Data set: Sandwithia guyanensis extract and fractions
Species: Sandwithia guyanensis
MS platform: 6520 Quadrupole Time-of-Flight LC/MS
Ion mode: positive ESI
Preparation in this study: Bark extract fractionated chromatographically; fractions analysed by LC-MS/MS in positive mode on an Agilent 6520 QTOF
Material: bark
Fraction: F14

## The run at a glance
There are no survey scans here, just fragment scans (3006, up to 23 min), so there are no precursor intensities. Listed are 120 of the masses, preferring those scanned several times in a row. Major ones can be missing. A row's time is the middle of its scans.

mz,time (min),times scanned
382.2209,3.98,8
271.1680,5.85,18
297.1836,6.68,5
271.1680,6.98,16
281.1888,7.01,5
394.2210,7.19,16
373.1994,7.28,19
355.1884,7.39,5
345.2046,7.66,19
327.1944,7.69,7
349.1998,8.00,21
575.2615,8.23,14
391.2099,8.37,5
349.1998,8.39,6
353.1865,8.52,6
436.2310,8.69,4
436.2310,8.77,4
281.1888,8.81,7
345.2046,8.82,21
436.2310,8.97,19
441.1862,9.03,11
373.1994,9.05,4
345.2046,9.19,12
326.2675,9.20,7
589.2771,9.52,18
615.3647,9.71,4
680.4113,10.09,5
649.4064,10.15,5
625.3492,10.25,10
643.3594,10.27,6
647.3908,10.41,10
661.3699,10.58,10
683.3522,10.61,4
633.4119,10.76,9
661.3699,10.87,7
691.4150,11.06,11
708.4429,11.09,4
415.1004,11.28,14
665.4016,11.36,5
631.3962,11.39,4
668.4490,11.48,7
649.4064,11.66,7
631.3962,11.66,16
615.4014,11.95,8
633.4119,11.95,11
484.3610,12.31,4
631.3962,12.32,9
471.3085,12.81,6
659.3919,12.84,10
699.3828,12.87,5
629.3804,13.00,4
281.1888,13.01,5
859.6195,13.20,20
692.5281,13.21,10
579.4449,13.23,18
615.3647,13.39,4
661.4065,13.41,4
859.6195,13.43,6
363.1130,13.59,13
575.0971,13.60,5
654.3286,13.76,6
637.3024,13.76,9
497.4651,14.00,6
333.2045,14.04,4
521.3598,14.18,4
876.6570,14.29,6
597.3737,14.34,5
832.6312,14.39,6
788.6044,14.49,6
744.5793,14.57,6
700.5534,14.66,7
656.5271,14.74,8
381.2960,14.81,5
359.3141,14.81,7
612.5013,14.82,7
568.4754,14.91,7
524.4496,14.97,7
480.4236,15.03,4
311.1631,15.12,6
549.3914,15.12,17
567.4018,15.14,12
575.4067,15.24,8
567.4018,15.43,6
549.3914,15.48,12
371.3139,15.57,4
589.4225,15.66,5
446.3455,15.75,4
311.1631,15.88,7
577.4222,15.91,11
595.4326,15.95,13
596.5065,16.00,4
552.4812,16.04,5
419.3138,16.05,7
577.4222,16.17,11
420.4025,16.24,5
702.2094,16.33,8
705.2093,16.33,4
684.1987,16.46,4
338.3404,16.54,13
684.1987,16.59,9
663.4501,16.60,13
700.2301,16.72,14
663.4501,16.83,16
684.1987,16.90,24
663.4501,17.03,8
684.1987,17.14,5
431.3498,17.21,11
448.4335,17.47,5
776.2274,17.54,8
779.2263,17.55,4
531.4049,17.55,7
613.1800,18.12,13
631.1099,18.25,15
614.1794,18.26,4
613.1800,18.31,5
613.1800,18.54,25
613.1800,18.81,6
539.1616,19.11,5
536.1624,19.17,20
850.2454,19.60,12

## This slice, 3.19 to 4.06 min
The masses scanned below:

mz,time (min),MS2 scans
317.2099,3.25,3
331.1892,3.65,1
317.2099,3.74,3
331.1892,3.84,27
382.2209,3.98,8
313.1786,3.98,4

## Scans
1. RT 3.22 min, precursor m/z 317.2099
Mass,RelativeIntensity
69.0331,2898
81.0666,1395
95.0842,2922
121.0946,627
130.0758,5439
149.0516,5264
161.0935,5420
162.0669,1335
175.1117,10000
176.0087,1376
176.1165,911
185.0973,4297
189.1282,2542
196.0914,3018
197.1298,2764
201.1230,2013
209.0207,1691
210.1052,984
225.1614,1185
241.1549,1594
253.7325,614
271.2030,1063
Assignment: C20H29O3+; most likely C20H28O3 as [M+H]+. No structure assigned. Some main peaks are unassigned, so the spectrum may be mixed.

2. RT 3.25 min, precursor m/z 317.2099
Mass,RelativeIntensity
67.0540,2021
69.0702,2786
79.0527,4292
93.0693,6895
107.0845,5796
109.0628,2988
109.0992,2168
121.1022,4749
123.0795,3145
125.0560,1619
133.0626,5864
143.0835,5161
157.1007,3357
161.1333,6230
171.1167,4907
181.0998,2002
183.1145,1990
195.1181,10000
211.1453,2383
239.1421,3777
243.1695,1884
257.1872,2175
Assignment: Composition C20H29O3+; not identified further. Some main peaks are unassigned, so the spectrum may be mixed.

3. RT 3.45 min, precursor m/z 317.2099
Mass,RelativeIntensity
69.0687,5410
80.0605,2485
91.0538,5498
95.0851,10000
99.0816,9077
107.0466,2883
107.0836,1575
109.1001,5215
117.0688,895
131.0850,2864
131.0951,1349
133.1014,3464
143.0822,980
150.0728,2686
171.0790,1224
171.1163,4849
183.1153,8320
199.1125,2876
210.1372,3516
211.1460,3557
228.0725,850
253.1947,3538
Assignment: C20H29O3+; most likely C20H28O3 as [M+H]+. No structure assigned.

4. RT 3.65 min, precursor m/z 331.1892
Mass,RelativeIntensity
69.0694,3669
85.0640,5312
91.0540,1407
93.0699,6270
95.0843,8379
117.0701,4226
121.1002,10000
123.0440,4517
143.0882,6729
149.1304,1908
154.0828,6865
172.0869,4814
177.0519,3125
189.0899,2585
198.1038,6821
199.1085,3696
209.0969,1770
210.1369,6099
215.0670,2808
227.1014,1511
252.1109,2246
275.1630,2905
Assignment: Composition C20H27O4+; not identified further.

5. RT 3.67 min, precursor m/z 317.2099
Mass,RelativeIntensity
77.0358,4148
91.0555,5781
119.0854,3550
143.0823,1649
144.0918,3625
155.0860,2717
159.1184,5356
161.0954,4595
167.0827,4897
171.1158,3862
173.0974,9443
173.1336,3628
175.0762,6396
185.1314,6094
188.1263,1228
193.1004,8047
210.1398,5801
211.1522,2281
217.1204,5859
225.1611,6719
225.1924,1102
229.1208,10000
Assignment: Composition C20H29O3+; not identified further.

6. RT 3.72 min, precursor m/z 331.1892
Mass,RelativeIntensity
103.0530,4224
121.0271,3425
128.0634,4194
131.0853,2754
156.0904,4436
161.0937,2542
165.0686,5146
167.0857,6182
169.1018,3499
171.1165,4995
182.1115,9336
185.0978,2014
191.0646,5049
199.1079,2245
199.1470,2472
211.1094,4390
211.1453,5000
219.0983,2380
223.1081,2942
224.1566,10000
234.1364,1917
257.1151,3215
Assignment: Composition C20H27O4+; not identified further.

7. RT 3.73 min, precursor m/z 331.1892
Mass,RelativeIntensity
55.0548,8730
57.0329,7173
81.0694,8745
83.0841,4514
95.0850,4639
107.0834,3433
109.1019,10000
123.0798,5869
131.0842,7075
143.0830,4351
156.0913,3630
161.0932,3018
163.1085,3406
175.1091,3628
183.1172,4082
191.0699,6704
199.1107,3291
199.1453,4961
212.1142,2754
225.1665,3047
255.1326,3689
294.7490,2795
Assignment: Composition C20H27O4+; not identified further.

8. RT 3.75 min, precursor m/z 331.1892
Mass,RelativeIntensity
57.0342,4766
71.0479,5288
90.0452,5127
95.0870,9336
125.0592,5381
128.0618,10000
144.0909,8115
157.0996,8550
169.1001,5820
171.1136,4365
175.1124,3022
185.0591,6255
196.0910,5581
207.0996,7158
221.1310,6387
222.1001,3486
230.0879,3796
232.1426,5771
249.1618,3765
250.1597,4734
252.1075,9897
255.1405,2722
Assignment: Composition C20H27O4+; not identified further.

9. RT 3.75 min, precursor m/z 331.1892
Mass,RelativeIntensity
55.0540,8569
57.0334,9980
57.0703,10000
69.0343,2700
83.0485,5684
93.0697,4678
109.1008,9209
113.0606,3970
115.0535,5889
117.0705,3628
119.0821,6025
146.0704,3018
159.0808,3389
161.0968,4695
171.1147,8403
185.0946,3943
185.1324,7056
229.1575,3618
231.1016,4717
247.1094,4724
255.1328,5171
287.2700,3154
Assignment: C20H27O4+; most likely C20H26O4 as [M+H]+. No structure assigned. Estimated probability 0.72.
Peak formulas, by exact mass: m/z 55.0540 C4H7+; m/z 57.0334 C3H5O+; m/z 57.0703 C4H9+; m/z 69.0343 C4H5O+; m/z 83.0485 C5H7O+; m/z 93.0697 C7H9+; m/z 109.1008 C8H13+; m/z 113.0606 C6H9O2+; m/z 115.0535 C9H7+; m/z 117.0705 C9H9+; m/z 159.0808 C11H11O+ loss of C9H16O3; m/z 161.0968 C11H13O+ loss of C9H14O3; m/z 185.1324 C14H17+ loss of C6H10O4; m/z 231.1016 C14H15O3+ loss of C6H12O

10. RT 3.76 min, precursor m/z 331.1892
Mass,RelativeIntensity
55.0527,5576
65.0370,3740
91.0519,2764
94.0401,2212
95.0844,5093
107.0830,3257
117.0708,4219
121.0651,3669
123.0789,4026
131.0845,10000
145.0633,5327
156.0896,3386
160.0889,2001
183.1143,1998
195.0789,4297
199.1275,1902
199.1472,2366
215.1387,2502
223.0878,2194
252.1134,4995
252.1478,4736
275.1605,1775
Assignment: C20H27O4+; most likely C20H26O4 as [M+H]+. No structure assigned.

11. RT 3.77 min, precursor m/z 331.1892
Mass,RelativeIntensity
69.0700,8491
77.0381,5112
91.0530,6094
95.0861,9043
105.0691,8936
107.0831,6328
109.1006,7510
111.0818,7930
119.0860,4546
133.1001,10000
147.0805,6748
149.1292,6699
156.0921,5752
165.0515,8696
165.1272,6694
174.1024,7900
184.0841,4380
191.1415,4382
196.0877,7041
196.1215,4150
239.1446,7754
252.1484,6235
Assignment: C20H27O4+; most likely C20H26O4 as [M+H]+. No structure assigned.

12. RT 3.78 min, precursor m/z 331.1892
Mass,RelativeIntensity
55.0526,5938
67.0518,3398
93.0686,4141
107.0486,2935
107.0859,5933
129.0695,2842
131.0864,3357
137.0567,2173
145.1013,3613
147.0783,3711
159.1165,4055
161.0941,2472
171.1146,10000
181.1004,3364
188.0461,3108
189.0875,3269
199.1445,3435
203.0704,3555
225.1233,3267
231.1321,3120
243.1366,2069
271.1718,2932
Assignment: C20H27O4+; most likely C20H26O4 as [M+H]+. No structure assigned. Some main peaks are unassigned, so the spectrum may be mixed.

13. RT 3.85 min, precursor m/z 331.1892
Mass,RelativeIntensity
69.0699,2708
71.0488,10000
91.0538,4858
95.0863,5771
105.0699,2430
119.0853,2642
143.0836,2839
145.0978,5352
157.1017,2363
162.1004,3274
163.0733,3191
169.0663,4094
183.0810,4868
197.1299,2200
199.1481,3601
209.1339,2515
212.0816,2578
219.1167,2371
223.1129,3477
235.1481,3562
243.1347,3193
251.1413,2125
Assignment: Composition C20H27O4+; not identified further. Estimated probability 0.98.
Peak formulas, by exact mass: m/z 69.0699 C5H9+; m/z 71.0488 C4H7O+; m/z 91.0538 C7H7+; m/z 95.0863 C7H11+; m/z 105.0699 C8H9+; m/z 119.0853 C9H11+; m/z 157.1017 C12H13+ loss of C8H14O4; m/z 183.0810 C13H11O+ loss of C7H16O3; m/z 199.1481 C15H19+ loss of C5H8O4; m/z 219.1167 C17H15+; m/z 235.1481 C18H19+

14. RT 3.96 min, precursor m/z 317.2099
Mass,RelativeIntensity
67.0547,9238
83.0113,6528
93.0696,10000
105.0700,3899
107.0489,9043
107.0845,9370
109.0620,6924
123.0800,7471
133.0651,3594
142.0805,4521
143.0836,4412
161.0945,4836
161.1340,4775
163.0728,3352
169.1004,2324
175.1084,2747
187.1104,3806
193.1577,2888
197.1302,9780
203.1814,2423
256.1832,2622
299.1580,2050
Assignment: C20H29O3+; most likely C20H28O3 as [M+H]+. No structure assigned.

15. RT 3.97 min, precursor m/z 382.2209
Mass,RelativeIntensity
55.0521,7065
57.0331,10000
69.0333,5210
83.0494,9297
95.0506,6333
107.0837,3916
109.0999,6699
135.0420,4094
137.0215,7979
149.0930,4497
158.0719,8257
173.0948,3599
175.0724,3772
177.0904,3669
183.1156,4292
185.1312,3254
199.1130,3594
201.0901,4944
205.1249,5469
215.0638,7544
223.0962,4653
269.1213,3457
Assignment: C20H32NO6+; most likely C20H28O6 as [M+NH4]+. No structure assigned.

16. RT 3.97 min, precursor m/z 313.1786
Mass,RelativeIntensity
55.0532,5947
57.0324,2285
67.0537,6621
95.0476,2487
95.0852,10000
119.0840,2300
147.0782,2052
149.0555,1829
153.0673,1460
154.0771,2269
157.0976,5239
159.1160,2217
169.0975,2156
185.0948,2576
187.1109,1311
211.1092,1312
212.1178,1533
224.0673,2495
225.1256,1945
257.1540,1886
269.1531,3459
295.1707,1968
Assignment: Composition C20H25O3+; not identified further.

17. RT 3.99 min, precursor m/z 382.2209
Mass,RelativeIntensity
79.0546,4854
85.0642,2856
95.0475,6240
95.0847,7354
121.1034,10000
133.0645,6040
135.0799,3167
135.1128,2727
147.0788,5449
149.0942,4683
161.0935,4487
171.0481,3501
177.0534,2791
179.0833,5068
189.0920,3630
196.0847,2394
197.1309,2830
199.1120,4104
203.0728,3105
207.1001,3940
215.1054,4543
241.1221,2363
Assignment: Composition C20H32NO6+; not identified further.

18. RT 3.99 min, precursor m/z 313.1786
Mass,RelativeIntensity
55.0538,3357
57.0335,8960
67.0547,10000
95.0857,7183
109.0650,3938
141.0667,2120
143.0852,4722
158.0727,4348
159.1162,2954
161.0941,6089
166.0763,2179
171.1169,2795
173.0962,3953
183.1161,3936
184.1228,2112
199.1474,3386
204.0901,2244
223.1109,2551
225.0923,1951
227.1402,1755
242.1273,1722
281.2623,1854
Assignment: Composition C20H25O3+; not identified further. Estimated probability 0.93.
Peak formulas, by exact mass: m/z 55.0538 C4H7+; m/z 57.0335 C3H5O+; m/z 67.0547 C5H7+; m/z 95.0857 C7H11+; m/z 109.0650 C7H9O+; m/z 143.0852 C11H11+ loss of C9H14O3; m/z 158.0727 C11H10O+•; m/z 159.1162 C12H15+ loss of C8H10O3; m/z 171.1169 C13H15+ loss of C7H10O3; m/z 173.0962 C12H13O+ loss of C8H12O2; m/z 183.1161 C14H15+ loss of C6H10O3; m/z 199.1474 C15H19+ loss of C5H6O3; m/z 223.1109 C16H15O+ loss of C4H10O2

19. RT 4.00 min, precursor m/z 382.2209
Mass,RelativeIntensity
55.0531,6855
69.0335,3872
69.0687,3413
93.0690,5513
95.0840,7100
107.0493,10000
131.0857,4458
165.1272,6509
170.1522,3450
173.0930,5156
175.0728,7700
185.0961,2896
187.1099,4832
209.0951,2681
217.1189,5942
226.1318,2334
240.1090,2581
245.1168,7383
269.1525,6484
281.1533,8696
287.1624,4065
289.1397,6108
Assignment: Tentative composition C20H32NO6+.

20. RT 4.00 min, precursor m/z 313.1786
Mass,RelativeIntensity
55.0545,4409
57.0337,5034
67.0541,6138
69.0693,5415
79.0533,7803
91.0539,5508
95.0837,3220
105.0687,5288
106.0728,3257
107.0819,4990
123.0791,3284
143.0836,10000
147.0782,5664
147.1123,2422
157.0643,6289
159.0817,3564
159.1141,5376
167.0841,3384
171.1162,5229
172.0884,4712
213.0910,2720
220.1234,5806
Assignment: Tentative composition C20H25O3+.

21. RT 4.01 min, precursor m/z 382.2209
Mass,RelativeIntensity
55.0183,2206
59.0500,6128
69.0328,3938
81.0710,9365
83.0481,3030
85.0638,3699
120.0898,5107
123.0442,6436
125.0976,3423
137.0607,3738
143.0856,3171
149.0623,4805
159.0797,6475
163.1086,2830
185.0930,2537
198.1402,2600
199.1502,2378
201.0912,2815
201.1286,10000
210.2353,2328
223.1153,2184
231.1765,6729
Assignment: C20H32NO6+; most likely C20H28O6 as [M+NH4]+. No structure assigned.

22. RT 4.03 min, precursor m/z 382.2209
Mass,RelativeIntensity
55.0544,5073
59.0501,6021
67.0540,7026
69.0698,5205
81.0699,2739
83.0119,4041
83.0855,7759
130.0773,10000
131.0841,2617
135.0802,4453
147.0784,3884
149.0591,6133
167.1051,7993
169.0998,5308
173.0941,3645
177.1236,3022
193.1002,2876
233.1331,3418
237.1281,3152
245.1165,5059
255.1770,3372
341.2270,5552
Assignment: Composition C20H32NO6+; not identified further. Estimated probability 0.92.
Peak formulas, by exact mass: m/z 55.0544 C4H7+; m/z 59.0501 C3H7O+; m/z 67.0540 C5H7+; m/z 69.0698 C5H9+; m/z 81.0699 C6H9+; m/z 83.0119 C4H3O2+; m/z 83.0855 C6H11+; m/z 130.0773 C10H10+•; m/z 135.0802 C9H11O+; m/z 149.0591 C9H9O2+; m/z 233.1331 C18H17+; m/z 237.1281 C17H17O+

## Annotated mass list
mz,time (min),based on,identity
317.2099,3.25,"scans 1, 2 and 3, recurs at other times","probably C20H28O3 [M+H]+ (the spectrum may be mixed) (perhaps background, or a peak's tail)"
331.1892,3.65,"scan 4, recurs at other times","probably C20H27O4+ (perhaps background, or a peak's tail)"
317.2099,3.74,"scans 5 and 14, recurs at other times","probably C20H28O3 [M+H]+ (perhaps background, or a peak's tail)"
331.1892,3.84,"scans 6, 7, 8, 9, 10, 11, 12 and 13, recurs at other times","probably C20H26O4 [M+H]+ (perhaps background, or a peak's tail)"
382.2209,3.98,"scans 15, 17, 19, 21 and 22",probably C20H28O6 [M+NH4]+
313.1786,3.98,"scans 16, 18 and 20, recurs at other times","probably C20H25O3+ (perhaps background, or a peak's tail)"